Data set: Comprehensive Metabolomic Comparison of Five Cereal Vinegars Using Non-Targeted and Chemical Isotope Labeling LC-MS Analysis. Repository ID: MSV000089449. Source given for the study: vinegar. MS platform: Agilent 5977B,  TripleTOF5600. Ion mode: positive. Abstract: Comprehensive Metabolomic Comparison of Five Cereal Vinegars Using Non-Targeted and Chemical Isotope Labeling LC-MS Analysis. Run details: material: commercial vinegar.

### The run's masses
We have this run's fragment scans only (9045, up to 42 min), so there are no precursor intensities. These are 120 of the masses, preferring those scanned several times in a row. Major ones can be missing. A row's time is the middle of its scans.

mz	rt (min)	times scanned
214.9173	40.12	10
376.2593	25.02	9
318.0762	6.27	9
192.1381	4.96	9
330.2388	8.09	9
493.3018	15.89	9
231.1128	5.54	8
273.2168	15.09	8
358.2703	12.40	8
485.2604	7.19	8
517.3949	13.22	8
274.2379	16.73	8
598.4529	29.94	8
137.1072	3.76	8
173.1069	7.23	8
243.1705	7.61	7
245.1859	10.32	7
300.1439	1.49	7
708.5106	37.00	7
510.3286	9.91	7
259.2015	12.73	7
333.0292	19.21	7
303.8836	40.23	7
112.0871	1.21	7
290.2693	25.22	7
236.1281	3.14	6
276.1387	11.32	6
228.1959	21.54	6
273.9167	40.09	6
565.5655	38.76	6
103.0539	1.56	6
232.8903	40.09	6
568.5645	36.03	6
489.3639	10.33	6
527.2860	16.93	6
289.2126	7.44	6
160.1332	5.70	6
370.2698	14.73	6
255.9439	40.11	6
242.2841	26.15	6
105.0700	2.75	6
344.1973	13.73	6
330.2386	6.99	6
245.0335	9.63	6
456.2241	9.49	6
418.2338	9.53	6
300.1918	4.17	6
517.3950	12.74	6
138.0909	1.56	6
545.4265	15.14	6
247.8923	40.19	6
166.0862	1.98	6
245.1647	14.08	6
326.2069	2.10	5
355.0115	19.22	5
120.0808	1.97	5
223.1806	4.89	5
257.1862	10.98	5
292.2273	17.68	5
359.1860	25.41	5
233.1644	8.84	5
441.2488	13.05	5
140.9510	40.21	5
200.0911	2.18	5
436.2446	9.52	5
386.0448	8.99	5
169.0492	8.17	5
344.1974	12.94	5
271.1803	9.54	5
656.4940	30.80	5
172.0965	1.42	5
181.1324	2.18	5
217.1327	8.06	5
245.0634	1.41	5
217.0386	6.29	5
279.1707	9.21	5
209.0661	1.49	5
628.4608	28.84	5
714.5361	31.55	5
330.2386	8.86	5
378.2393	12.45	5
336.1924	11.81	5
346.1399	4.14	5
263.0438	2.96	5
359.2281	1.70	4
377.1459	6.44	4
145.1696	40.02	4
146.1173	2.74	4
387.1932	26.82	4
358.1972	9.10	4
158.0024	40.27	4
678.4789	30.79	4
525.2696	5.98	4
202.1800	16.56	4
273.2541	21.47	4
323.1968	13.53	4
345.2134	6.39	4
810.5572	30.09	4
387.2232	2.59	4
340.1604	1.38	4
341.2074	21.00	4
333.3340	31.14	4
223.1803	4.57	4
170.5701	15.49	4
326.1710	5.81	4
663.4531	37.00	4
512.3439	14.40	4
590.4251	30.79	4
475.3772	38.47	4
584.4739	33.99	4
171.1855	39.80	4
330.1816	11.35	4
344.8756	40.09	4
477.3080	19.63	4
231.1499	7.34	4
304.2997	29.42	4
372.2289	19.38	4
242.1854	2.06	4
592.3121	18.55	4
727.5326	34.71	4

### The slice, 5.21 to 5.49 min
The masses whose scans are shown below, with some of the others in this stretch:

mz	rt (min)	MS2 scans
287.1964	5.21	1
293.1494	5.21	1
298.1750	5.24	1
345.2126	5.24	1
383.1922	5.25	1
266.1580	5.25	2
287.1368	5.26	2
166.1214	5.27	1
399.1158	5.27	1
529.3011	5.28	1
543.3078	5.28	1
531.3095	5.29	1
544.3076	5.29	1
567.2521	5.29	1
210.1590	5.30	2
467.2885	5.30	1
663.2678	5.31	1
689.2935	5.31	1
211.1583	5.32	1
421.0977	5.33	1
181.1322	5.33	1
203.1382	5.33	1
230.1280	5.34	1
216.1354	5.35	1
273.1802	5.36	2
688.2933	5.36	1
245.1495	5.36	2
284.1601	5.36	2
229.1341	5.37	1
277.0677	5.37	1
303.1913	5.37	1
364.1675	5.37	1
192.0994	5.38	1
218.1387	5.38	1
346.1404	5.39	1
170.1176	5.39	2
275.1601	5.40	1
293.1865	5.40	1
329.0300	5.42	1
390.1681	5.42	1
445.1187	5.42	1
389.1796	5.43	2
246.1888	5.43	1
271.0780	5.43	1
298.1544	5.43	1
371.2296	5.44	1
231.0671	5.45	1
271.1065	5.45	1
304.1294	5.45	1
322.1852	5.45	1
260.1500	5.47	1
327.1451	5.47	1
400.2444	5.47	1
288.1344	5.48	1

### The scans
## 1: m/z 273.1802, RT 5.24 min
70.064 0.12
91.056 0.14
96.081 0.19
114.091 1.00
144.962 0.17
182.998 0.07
Tentative formulas, best first: C13H25N2O4+ 0.58. Top candidate: [M+H]+ of C13H24N2O4. Assuming C13H25N2O4+: assigned product ions: 114.091 C6H12NO+, 96.081 C6H10N+, 91.056 C7H7+. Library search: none.

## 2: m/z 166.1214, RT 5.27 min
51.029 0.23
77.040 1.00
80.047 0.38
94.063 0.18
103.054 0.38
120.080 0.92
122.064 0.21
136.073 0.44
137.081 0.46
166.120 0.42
Precursor loses C2H6O to 120.080. No confident formula. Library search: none.

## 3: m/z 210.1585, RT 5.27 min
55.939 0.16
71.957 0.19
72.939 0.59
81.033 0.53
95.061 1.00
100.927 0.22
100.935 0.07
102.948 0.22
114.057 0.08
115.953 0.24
Best ion formula, uncertain: C11H20N3O+. This scan alone may not settle the call. Some main peaks are unassigned, so the spectrum may be mixed.

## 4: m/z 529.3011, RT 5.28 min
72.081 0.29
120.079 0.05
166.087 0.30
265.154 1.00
The ion is C28H41N4O6+. Confidence 0.99.
Peak formulas, by exact mass:
265.154 C14H21N2O3+
166.087 C9H12NO2+
72.081 C4H10N+

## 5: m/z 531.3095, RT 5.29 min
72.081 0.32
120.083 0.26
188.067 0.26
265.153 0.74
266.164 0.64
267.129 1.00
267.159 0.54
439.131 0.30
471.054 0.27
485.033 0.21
Best ion formula, uncertain: C28H41N4O6+. What was isolated is the M+2 isotope of that ion. Confidence 0.62.

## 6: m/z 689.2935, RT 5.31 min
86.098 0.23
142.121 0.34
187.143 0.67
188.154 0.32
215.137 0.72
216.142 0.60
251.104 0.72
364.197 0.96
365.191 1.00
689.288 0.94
Precursor loses C12H20O10 to 365.191. No confident formula. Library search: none.

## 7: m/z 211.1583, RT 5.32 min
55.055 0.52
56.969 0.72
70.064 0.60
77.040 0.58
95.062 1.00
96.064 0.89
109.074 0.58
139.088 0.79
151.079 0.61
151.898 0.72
Fragments with one fitting formula: 139.088 C7H11N2O+. No confident formula. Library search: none.

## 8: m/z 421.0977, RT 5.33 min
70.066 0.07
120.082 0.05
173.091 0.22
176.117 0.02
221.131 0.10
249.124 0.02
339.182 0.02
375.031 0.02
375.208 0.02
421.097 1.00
Fragments with one fitting formula: 120.082 C8H10N+, 70.066 C4H8N+. No confident formula. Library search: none.

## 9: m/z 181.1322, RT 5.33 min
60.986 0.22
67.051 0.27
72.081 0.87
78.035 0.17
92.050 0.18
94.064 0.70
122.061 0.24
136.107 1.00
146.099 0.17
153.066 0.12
Fragments with one fitting formula: 92.050 C6H6N+, 72.081 C4H10N+. No confident formula. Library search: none.

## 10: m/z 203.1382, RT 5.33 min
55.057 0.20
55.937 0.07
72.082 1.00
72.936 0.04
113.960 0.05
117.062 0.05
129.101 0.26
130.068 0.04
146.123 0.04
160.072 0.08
Ion C9H19N2O3+, likely [M+H]+ of C9H18N2O3; structure open. Confidence 0.91.
Peak formulas, by exact mass:
72.082 C4H10N+

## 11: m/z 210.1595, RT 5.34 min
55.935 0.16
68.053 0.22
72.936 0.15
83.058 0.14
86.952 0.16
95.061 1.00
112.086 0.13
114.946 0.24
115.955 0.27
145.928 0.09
Ion C11H20N3O+, likely [M+H]+ of C11H19N3O; structure open. Some main peaks are unassigned, so the spectrum may be mixed.

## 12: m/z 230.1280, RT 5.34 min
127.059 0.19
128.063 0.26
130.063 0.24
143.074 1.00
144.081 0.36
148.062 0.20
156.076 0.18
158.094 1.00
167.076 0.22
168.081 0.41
Ion C13H16N3O+, likely [M+H]+ of C13H15N3O; structure open.

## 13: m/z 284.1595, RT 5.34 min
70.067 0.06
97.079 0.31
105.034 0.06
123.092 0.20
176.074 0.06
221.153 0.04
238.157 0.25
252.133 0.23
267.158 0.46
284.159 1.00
Ion C13H22N3O4+, likely [M+H]+ of C13H21N3O4; structure open. Confidence 0.74.
Peak formulas, by exact mass:
284.159 precursor
267.158 C13H21N3O3+•
238.157 C12H20N3O2+ (CH2O2 lost)
123.092 C7H11N2+
105.034 C7H5O+

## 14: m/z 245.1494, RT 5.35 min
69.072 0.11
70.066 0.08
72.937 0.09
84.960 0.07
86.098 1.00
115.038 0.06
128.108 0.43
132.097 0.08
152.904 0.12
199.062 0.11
Ion C11H21N2O4+, likely [M+H]+ of C11H20N2O4; structure open.

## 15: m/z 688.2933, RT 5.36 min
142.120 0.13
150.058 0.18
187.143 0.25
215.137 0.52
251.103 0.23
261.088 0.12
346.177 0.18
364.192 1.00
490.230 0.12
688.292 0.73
Precursor loses C12H20O10 to 364.192. No confident formula. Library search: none.

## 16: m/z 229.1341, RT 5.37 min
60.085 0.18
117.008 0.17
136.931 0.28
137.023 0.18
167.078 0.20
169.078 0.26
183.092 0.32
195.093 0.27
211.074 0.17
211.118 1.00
Ion C14H17N2O+, likely [M+H]+ of C14H16N2O; structure open. Some main peaks are unassigned, so the spectrum may be mixed.

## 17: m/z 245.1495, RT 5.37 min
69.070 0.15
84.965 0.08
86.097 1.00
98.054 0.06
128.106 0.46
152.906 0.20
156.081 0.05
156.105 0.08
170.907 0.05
Ion C11H21N2O4+, likely [M+H]+ of C11H20N2O4; structure open. Confidence 0.86.
Peak formulas, by exact mass:
156.081 C11H10N+
128.106 C7H14NO+
86.097 C5H12N+
69.070 C5H9+
Structure candidates for C11H20N2O4 [M+H]+, most likely first:
isoleucyl-hydroxyproline, CCC(C)C(N)C(=O)N1CC(O)CC1C(=O)O: 0.21
methyl 2-[[(2S)-2-acetamido-4-methylpentanoyl]amino]acetate, COC(=O)CNC(=O)C(CC(C)C)NC(C)=O: 0.19
CC(C)CC(N)C(=O)N1CC(O)CC1C(=O)O: 0.11
none of these: 0.49

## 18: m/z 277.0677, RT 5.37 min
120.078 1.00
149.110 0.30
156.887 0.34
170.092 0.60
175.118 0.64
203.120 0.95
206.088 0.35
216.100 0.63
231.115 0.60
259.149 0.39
No confident formula. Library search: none.

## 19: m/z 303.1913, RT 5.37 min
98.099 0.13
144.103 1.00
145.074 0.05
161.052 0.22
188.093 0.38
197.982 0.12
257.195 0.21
Ion C14H27N2O5+, likely [M+H]+ of C14H26N2O5; structure open. This scan alone may not settle the call. Confidence 0.73.
Peak formulas, by exact mass:
188.093 C8H14NO4+
144.103 C7H14NO2+

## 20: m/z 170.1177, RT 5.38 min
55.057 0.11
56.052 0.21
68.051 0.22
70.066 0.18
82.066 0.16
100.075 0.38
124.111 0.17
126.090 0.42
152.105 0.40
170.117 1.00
Fragments with one fitting formula: 82.066 C5H8N+, 70.066 C4H8N+. No confident formula. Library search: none.

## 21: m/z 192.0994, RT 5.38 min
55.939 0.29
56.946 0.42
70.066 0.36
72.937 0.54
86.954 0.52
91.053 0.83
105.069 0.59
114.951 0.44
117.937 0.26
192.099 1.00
The ion is C9H15NNaO2+. Another ion of the same compound would help confirm this.

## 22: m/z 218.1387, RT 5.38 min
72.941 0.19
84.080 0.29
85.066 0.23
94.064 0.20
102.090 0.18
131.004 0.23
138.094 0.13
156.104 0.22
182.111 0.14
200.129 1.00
The ion is C10H20NO4+.

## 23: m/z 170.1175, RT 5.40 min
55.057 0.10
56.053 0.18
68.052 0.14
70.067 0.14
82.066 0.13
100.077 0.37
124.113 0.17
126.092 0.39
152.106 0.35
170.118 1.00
The ion is C9H16NO2+. Confidence 1.00.
Peak formulas, by exact mass:
170.118 precursor
152.106 C9H14NO+ (H2O lost)
126.092 C7H12NO+ (C2H4O lost)
124.113 C8H14N+ (CH2O2 lost)
100.077 C5H10NO+ (C4H6O lost)
82.066 C5H8N+ (C4H8O2 lost)

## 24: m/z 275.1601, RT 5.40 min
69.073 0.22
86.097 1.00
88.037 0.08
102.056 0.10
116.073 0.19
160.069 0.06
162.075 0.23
Fragments with one fitting formula: 102.056 C4H8NO2+, 86.097 C5H12N+. Tentative formulas, best first: C12H23N2O5+ 0.28. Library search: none.

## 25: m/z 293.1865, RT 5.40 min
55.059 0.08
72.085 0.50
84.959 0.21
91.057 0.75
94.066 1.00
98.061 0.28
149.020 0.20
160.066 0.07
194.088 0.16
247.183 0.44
Precursor loses CH2O2 to 247.183. Fragments with one fitting formula: 98.061 C5H8NO+, 94.066 C6H8N+. No confident formula. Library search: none.

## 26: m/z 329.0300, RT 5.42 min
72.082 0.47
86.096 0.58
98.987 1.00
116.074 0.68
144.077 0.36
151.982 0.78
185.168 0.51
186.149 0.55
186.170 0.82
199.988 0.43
Precursor loses C5H7NO3 to 199.988. Fragments with one fitting formula: 86.096 C5H12N+. No confident formula. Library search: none.

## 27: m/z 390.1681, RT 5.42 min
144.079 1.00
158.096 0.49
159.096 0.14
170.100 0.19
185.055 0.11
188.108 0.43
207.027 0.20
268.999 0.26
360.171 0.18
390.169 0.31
No confident formula. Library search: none.

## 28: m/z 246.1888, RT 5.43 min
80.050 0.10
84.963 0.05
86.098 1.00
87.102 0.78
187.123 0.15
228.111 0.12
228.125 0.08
Fragments with one fitting formula: 86.098 C5H12N+. No confident formula. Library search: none.

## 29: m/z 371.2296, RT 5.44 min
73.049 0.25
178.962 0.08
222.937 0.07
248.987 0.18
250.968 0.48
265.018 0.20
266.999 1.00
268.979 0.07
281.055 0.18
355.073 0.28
Likely siloxane background ion. Confidence 0.95.

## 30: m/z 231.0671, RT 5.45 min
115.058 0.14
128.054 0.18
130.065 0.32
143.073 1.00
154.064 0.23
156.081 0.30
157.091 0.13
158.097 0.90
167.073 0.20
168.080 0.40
Fragments with one fitting formula: 156.081 C11H10N+, 130.065 C9H8N+. No confident formula. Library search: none.

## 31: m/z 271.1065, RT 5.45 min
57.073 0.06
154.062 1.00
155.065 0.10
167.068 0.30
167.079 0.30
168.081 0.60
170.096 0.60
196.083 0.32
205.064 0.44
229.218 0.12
Best ion formula, uncertain: C15H15N2O3+. Another ion of the same compound would help confirm this. Confidence 0.77.
Peak formulas, by exact mass:
196.083 C9H12N2O3+•
170.096 C12H12N+
168.081 C12H10N+
154.062 C8H10O3+•

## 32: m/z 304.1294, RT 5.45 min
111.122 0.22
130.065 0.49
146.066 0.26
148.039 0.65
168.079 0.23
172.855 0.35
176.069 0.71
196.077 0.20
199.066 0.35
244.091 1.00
Best ion formula, uncertain: C15H18N3O4+. Some main peaks are unassigned, so the spectrum may be mixed.

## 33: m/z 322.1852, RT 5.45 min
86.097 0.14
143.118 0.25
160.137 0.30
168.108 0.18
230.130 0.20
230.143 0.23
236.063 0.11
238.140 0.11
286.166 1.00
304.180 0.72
Precursor loses 2 H2O to 286.166. Fragments with one fitting formula: 86.097 C5H12N+. No confident formula. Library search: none.

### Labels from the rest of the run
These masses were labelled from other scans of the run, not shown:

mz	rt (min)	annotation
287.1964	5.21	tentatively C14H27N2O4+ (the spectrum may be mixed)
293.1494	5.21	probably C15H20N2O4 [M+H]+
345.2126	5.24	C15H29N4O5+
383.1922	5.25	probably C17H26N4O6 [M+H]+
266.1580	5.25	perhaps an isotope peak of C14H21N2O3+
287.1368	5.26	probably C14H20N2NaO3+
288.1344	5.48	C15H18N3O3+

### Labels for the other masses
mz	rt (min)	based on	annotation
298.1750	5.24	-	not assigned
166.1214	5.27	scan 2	not assigned
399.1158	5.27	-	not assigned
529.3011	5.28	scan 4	C28H41N4O6+
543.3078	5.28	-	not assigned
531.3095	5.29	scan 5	perhaps an isotope peak of C28H41N4O6+
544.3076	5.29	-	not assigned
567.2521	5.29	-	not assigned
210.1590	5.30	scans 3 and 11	probably C11H19N3O [M+H]+ (the spectrum may be mixed)
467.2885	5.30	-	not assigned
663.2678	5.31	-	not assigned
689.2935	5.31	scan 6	not assigned
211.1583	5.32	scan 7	not assigned
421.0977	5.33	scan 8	not assigned
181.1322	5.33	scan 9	not assigned
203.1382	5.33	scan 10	probably C9H18N2O3 [M+H]+
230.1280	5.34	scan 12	probably C13H15N3O [M+H]+
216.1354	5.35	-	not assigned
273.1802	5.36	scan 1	not assigned
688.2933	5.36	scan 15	not assigned
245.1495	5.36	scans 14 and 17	probably C11H20N2O4 [M+H]+
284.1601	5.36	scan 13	probably C13H21N3O4 [M+H]+
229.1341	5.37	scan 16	probably C14H16N2O [M+H]+ (the spectrum may be mixed)
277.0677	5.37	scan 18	not assigned
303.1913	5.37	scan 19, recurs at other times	probably C14H26N2O5 [M+H]+ (perhaps background, or a peak's tail)
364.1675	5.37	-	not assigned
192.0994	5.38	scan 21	probably C9H15NNaO2+
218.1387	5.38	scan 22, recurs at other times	probably C10H20NO4+ (perhaps background, or a peak's tail)
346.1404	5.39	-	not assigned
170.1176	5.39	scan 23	C9H16NO2+
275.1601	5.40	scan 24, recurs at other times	not assigned (perhaps background, or a peak's tail)
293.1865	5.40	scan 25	not assigned
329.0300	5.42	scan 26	not assigned
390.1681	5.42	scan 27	not assigned
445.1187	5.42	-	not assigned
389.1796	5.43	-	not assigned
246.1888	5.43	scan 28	not assigned
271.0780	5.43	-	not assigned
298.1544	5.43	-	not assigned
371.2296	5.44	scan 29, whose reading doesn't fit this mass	not assigned
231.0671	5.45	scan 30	not assigned
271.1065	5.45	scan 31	tentatively C15H15N2O3+
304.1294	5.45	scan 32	tentatively C15H18N3O4+ (the spectrum may be mixed)
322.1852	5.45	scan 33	not assigned
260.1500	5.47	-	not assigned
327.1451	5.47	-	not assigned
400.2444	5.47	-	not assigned